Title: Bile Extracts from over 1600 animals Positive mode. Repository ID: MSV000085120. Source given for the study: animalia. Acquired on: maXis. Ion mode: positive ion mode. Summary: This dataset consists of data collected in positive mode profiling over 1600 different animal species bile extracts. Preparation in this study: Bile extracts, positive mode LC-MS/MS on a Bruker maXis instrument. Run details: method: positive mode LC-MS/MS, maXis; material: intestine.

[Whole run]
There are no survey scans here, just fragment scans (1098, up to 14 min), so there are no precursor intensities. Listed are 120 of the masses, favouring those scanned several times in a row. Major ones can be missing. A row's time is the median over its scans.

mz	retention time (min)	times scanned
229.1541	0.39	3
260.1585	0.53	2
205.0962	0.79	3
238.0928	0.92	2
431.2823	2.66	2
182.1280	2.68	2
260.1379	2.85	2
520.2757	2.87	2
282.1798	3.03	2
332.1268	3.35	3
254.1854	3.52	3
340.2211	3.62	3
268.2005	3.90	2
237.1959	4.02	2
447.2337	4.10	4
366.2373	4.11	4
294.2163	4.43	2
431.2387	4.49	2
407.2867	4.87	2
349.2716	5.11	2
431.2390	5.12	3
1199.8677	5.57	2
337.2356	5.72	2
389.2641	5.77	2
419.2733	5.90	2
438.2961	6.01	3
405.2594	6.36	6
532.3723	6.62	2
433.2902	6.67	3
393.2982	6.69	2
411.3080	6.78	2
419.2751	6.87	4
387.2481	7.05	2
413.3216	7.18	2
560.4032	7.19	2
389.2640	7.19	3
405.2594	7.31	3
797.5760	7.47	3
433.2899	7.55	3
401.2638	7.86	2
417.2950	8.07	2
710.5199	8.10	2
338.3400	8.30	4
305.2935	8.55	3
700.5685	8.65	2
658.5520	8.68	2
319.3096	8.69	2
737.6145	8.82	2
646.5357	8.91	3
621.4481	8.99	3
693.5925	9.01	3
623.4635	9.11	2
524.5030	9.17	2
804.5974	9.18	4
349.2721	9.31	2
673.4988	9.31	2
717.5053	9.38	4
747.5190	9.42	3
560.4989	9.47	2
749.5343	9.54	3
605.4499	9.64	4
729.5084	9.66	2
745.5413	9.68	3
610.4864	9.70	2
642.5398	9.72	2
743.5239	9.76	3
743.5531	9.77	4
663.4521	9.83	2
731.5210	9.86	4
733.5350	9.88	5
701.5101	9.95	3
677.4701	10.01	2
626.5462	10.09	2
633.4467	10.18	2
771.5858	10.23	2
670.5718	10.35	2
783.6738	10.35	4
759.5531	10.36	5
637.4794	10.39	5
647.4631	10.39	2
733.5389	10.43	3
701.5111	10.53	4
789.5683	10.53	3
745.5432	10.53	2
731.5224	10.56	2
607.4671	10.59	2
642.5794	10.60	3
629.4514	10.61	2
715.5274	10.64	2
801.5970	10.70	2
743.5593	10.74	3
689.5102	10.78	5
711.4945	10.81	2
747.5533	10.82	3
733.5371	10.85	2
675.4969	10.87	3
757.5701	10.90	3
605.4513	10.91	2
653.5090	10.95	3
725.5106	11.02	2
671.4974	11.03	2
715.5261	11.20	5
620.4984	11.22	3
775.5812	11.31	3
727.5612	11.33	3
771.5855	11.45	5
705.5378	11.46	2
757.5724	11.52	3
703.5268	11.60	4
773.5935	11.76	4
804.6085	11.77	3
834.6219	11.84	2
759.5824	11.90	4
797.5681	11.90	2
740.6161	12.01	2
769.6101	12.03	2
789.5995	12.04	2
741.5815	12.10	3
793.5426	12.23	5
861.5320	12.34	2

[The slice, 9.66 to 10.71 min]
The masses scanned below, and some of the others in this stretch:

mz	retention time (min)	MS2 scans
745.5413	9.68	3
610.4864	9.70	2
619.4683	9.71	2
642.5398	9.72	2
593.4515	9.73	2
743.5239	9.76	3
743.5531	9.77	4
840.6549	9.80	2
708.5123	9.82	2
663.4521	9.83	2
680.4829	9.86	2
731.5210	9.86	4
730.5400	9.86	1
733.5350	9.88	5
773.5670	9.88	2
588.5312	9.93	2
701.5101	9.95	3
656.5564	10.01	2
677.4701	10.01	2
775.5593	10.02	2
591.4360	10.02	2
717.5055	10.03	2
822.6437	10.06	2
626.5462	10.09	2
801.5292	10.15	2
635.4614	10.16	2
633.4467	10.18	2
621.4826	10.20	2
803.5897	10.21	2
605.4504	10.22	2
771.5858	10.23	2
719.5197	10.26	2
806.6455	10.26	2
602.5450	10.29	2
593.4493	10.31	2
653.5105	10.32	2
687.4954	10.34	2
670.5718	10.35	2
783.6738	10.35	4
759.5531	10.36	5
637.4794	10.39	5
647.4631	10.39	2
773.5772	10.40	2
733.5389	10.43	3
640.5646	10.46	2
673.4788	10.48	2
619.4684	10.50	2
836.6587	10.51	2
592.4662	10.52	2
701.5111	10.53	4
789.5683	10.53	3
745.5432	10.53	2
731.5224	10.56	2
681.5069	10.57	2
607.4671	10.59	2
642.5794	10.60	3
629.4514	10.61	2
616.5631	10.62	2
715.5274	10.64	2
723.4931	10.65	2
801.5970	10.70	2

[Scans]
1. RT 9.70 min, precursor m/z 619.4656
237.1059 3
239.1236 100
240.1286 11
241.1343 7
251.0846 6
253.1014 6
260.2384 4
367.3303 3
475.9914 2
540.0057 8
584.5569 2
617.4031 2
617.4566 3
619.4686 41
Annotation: Formula candidates: C36H63N2O6+ 0.10.

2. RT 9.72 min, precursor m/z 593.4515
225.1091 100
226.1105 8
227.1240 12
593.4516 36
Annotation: Formula candidates: C34H61N2O6+ 0.14.

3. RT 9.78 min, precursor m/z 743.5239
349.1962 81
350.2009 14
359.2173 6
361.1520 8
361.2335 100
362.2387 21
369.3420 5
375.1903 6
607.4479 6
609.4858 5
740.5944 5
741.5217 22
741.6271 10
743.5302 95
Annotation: No annotation.

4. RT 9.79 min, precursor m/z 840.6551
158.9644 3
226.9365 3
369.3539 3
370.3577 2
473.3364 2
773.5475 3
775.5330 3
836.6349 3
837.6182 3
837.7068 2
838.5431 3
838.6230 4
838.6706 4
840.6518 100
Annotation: Best ion formula, uncertain: C48H90NO10+. This scan alone may not settle the call.

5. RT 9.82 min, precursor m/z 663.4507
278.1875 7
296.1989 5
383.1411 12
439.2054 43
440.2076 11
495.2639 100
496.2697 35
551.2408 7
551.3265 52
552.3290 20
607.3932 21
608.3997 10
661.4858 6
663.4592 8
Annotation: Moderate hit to Tris(2,4-di-tert-butylphenyl)phosphate, CC(C)(C)c1ccc(OP(=O)(Oc2ccc(C(C)(C)C)cc2C(C)(C)C)Oc2ccc(C(C)(C)C)cc2C(C)(C)C)c(C(C)(C)C)c1; C42H63O4P as [M+H]+. The formula is firmer than the structure.
Assigned peaks: 383.1411 C22H24O4P+; 439.2054 C26H32O4P+; 495.2639 C30H40O4P+ (loss of C12H24); 551.3265 C34H48O4P+ (loss of C8H16); 607.3932 C38H56O4P+ (loss of C4H8); 663.4592 C42H64O4P+ (precursor)

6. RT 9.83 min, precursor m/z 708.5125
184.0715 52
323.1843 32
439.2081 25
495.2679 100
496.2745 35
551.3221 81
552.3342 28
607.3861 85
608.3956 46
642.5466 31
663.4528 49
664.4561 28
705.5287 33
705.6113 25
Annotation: Formula candidates: C37H75NO9P+ 0.19. Losses from the precursor: C2H7N to 663.4528.

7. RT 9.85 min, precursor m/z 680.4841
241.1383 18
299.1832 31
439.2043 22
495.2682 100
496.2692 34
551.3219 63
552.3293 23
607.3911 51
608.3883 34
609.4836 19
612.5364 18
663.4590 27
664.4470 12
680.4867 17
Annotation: Comes out with scan 5, and the two masses fit one molecule, C42H63O4P, as [M+H]+ there and [M+NH4]+ here. So this ion is probably C42H67NO4P+.
Assigned peaks: 439.2043 C26H32O4P+; 495.2682 C30H40O4P+ (loss of C12H27N); 551.3219 C34H48O4P+ (loss of C8H19N); 607.3911 C38H56O4P+ (loss of C4H11N); 608.3883 C37H55NO4P+ (loss of C5H12); 664.4470 C41H63NO4P+ (loss of CH4)

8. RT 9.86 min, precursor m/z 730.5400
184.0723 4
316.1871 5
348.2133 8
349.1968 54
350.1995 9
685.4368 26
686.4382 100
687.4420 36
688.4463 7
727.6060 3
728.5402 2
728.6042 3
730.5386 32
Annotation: Best ion formula, uncertain: C40H77NO8P+. This scan alone may not settle the call. Much of the strong signal is not assigned to this ion.

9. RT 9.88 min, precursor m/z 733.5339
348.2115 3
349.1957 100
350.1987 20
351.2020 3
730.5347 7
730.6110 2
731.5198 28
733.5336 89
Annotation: Formula candidates: C40H78O9P+ 0.18.

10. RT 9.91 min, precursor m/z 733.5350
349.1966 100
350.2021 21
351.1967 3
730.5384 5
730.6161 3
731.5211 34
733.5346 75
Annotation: Formula candidates: C40H78O9P+ 0.23.

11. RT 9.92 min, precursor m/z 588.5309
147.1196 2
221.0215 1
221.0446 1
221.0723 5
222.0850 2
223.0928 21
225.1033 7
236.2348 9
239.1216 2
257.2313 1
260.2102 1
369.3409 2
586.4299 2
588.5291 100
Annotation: Best ion formula, uncertain: C38H70NO3+. This scan alone may not settle the call.

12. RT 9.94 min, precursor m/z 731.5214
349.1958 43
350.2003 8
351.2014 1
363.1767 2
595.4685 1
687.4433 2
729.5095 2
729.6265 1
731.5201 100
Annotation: Formula candidates: C40H76O9P+ 0.08.

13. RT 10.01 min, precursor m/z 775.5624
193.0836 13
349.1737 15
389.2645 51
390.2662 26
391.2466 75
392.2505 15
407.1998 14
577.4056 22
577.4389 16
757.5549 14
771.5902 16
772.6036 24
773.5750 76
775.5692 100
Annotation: Losses from the precursor: H2O to 757.5549.

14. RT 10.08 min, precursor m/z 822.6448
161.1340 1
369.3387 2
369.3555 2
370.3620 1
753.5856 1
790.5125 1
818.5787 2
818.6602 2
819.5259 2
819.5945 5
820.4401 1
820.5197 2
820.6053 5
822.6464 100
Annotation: Best ion formula, uncertain: C46H89NNaO9+. This scan alone may not settle the call.

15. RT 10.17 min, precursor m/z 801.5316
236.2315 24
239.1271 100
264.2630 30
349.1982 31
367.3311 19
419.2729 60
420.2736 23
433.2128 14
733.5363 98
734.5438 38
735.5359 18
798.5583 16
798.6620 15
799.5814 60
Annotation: Best ion formula, uncertain: C45H79NaO8P+. Another ion of the same compound would help confirm this.

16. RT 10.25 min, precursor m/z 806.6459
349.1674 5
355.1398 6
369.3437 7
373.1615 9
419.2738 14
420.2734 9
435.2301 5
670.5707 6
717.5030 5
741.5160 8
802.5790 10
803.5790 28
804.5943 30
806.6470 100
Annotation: Best ion formula, uncertain: C48H88NO8+. This scan alone may not settle the call.

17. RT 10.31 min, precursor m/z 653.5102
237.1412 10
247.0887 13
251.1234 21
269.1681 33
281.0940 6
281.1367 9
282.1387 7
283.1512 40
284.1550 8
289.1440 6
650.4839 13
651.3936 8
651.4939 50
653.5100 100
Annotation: Formula candidates: C34H73N2O7S+ 0.12.

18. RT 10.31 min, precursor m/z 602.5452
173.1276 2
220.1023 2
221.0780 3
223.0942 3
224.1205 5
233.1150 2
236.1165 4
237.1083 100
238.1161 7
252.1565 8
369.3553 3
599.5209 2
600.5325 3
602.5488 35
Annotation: The ion is C37H73NNaO3+. Another ion of the same compound would help confirm this. Much of the strong signal is not assigned to this ion.

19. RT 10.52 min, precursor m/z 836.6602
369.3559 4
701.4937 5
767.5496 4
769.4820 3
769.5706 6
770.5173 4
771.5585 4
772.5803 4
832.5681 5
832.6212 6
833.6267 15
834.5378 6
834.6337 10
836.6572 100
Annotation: Best ion formula, uncertain: C47H91NNaO9+. Another ion of the same compound would help confirm this.

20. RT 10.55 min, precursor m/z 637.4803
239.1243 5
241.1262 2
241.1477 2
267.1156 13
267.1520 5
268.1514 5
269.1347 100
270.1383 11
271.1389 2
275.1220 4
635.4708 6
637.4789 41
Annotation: Best ion formula, uncertain: C39H66NaO5+.
Assigned peaks: 239.1243 C11H20NaO4+; 269.1347 C12H22NaO5+; 637.4789 C39H66NaO5+ (precursor)
Ranked candidates for C39H66O5 [M+Na]+: CC(C)CCCC(C)C1CCC2C3CC=C4CC(OC(=O)CCCCCCCCC(=O)OCCO)CCC4(C)C3CCC12C 0.16; not listed 0.84

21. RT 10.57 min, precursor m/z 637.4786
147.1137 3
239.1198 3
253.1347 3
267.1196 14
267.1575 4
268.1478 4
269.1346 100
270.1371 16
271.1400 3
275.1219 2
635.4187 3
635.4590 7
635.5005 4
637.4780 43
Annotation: Best ion formula, uncertain: C39H66NaO5+.
Assigned peaks: 269.1346 C12H22NaO5+; 637.4780 C39H66NaO5+ (precursor)
Ranked candidates for C39H66O5 [M+Na]+: CC(C)CCCC(C)C1CCC2C3CC=C4CC(OC(=O)CCCCCCCCC(=O)OCCO)CCC4(C)C3CCC12C 0.16; not listed 0.84

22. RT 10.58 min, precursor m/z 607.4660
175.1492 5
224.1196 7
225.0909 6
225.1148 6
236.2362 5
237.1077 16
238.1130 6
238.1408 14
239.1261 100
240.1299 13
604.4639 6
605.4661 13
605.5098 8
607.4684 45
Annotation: Best ion formula, uncertain: C38H64NaO4+.
Assigned peaks: 175.1492 C13H19+; 225.0909 C15H13O2+; 237.1077 C11H18NaO4+; 607.4684 C38H64NaO4+ (precursor)

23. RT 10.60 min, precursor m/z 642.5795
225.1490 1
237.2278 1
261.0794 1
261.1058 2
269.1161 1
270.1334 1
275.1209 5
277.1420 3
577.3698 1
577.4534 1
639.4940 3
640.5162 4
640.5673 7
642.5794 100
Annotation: Best ion formula, uncertain: C42H76NO3+. This scan alone may not settle the call.

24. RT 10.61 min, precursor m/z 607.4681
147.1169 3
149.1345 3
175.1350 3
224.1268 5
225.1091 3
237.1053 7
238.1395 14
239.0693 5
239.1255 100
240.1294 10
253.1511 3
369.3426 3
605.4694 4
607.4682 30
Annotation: Likely formula C38H64O4 ([M+Na]+, ion C38H64NaO4+).
Ranked candidates for C38H64O4 [M+Na]+: CC(C)CCCC(C)C1CCC2C3CC=C4CC(OC(=O)CCCCCCCCCC(=O)O)CCC4(C)C3CCC12C (in silico) 0.16; not listed 0.84

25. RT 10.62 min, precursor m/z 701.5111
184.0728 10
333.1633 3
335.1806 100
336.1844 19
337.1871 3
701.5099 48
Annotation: Formula candidates: C37H74NaO10+ 0.19.

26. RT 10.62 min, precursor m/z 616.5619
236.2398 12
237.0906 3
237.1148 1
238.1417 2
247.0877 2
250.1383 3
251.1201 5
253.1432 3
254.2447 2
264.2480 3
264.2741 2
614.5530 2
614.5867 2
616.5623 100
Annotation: Best ion formula, uncertain: C40H74NO3+.

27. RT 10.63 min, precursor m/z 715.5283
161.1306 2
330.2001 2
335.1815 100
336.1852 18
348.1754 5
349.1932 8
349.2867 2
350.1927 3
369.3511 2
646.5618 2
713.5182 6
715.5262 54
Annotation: Formula candidates: C40H75O10+ 0.11.

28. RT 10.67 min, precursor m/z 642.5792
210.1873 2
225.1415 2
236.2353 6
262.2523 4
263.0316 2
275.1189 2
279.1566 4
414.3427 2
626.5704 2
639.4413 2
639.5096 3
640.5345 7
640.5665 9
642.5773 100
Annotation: Best ion formula, uncertain: C42H76NO3+. This scan alone may not settle the call.

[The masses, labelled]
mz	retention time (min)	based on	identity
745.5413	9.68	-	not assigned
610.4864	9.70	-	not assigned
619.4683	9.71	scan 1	not assigned
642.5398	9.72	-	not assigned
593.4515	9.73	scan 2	not assigned
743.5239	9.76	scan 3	not assigned
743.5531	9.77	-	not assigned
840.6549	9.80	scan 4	tentatively C48H90NO10+
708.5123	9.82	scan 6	not assigned
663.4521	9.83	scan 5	tentatively Tris(2,4-di-tert-butylphenyl)phosphate or an isomer, C42H63O4P [M+H]+, usually a lab contaminant
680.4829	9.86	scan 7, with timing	probably [M+NH4]+ of the molecule that gives 663.4521 (tentatively Tris(2,4-di-tert-butylphenyl)phosphate or an isomer), usually a lab contaminant
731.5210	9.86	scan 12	not assigned
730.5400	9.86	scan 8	tentatively C40H77NO8P+ (the spectrum may be mixed)
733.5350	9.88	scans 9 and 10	not assigned
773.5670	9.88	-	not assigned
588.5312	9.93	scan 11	tentatively C38H70NO3+
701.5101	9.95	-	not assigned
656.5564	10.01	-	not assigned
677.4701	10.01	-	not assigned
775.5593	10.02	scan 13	not assigned
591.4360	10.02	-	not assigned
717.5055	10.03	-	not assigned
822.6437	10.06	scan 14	tentatively C46H89NNaO9+
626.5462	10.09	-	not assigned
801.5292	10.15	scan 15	tentatively C45H79NaO8P+
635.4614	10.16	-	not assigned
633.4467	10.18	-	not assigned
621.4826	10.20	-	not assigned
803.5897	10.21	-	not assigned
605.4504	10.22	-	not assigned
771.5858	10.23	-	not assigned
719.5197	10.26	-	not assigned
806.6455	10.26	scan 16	tentatively C48H88NO8+
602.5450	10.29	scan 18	probably C37H73NNaO3+ (the spectrum may be mixed)
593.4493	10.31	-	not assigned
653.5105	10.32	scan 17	not assigned
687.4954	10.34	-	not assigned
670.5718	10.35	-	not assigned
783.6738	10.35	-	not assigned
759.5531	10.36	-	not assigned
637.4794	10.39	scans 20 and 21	tentatively C39H66NaO5+
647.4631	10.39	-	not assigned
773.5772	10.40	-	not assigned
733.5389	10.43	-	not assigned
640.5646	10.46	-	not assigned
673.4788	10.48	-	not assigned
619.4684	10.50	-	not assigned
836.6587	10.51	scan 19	tentatively C47H91NNaO9+
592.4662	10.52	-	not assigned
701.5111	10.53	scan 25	not assigned
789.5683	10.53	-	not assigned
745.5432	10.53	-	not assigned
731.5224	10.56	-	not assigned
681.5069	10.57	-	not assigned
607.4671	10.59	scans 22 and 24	probably C38H64O4 [M+Na]+
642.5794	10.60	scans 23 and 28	tentatively C42H76NO3+
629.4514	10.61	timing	probably [M+2Na-H]+ of the molecule that gives 607.4671 (C38H64O4)
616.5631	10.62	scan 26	tentatively C40H74NO3+
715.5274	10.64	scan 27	not assigned
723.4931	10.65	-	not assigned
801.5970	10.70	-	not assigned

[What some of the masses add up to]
- At 9.83 min, 2 masses probably come from one molecule, tentatively Tris(2,4-di-tert-butylphenyl)phosphate or an isomer (C42H63O4P), usually a lab contaminant: 663.4521 [M+H]+ and 680.4829 [M+NH4]+.
- At 10.59 min, 2 masses probably come from one molecule, C38H64O4: 607.4671 [M+Na]+ and 629.4514 [M+2Na-H]+.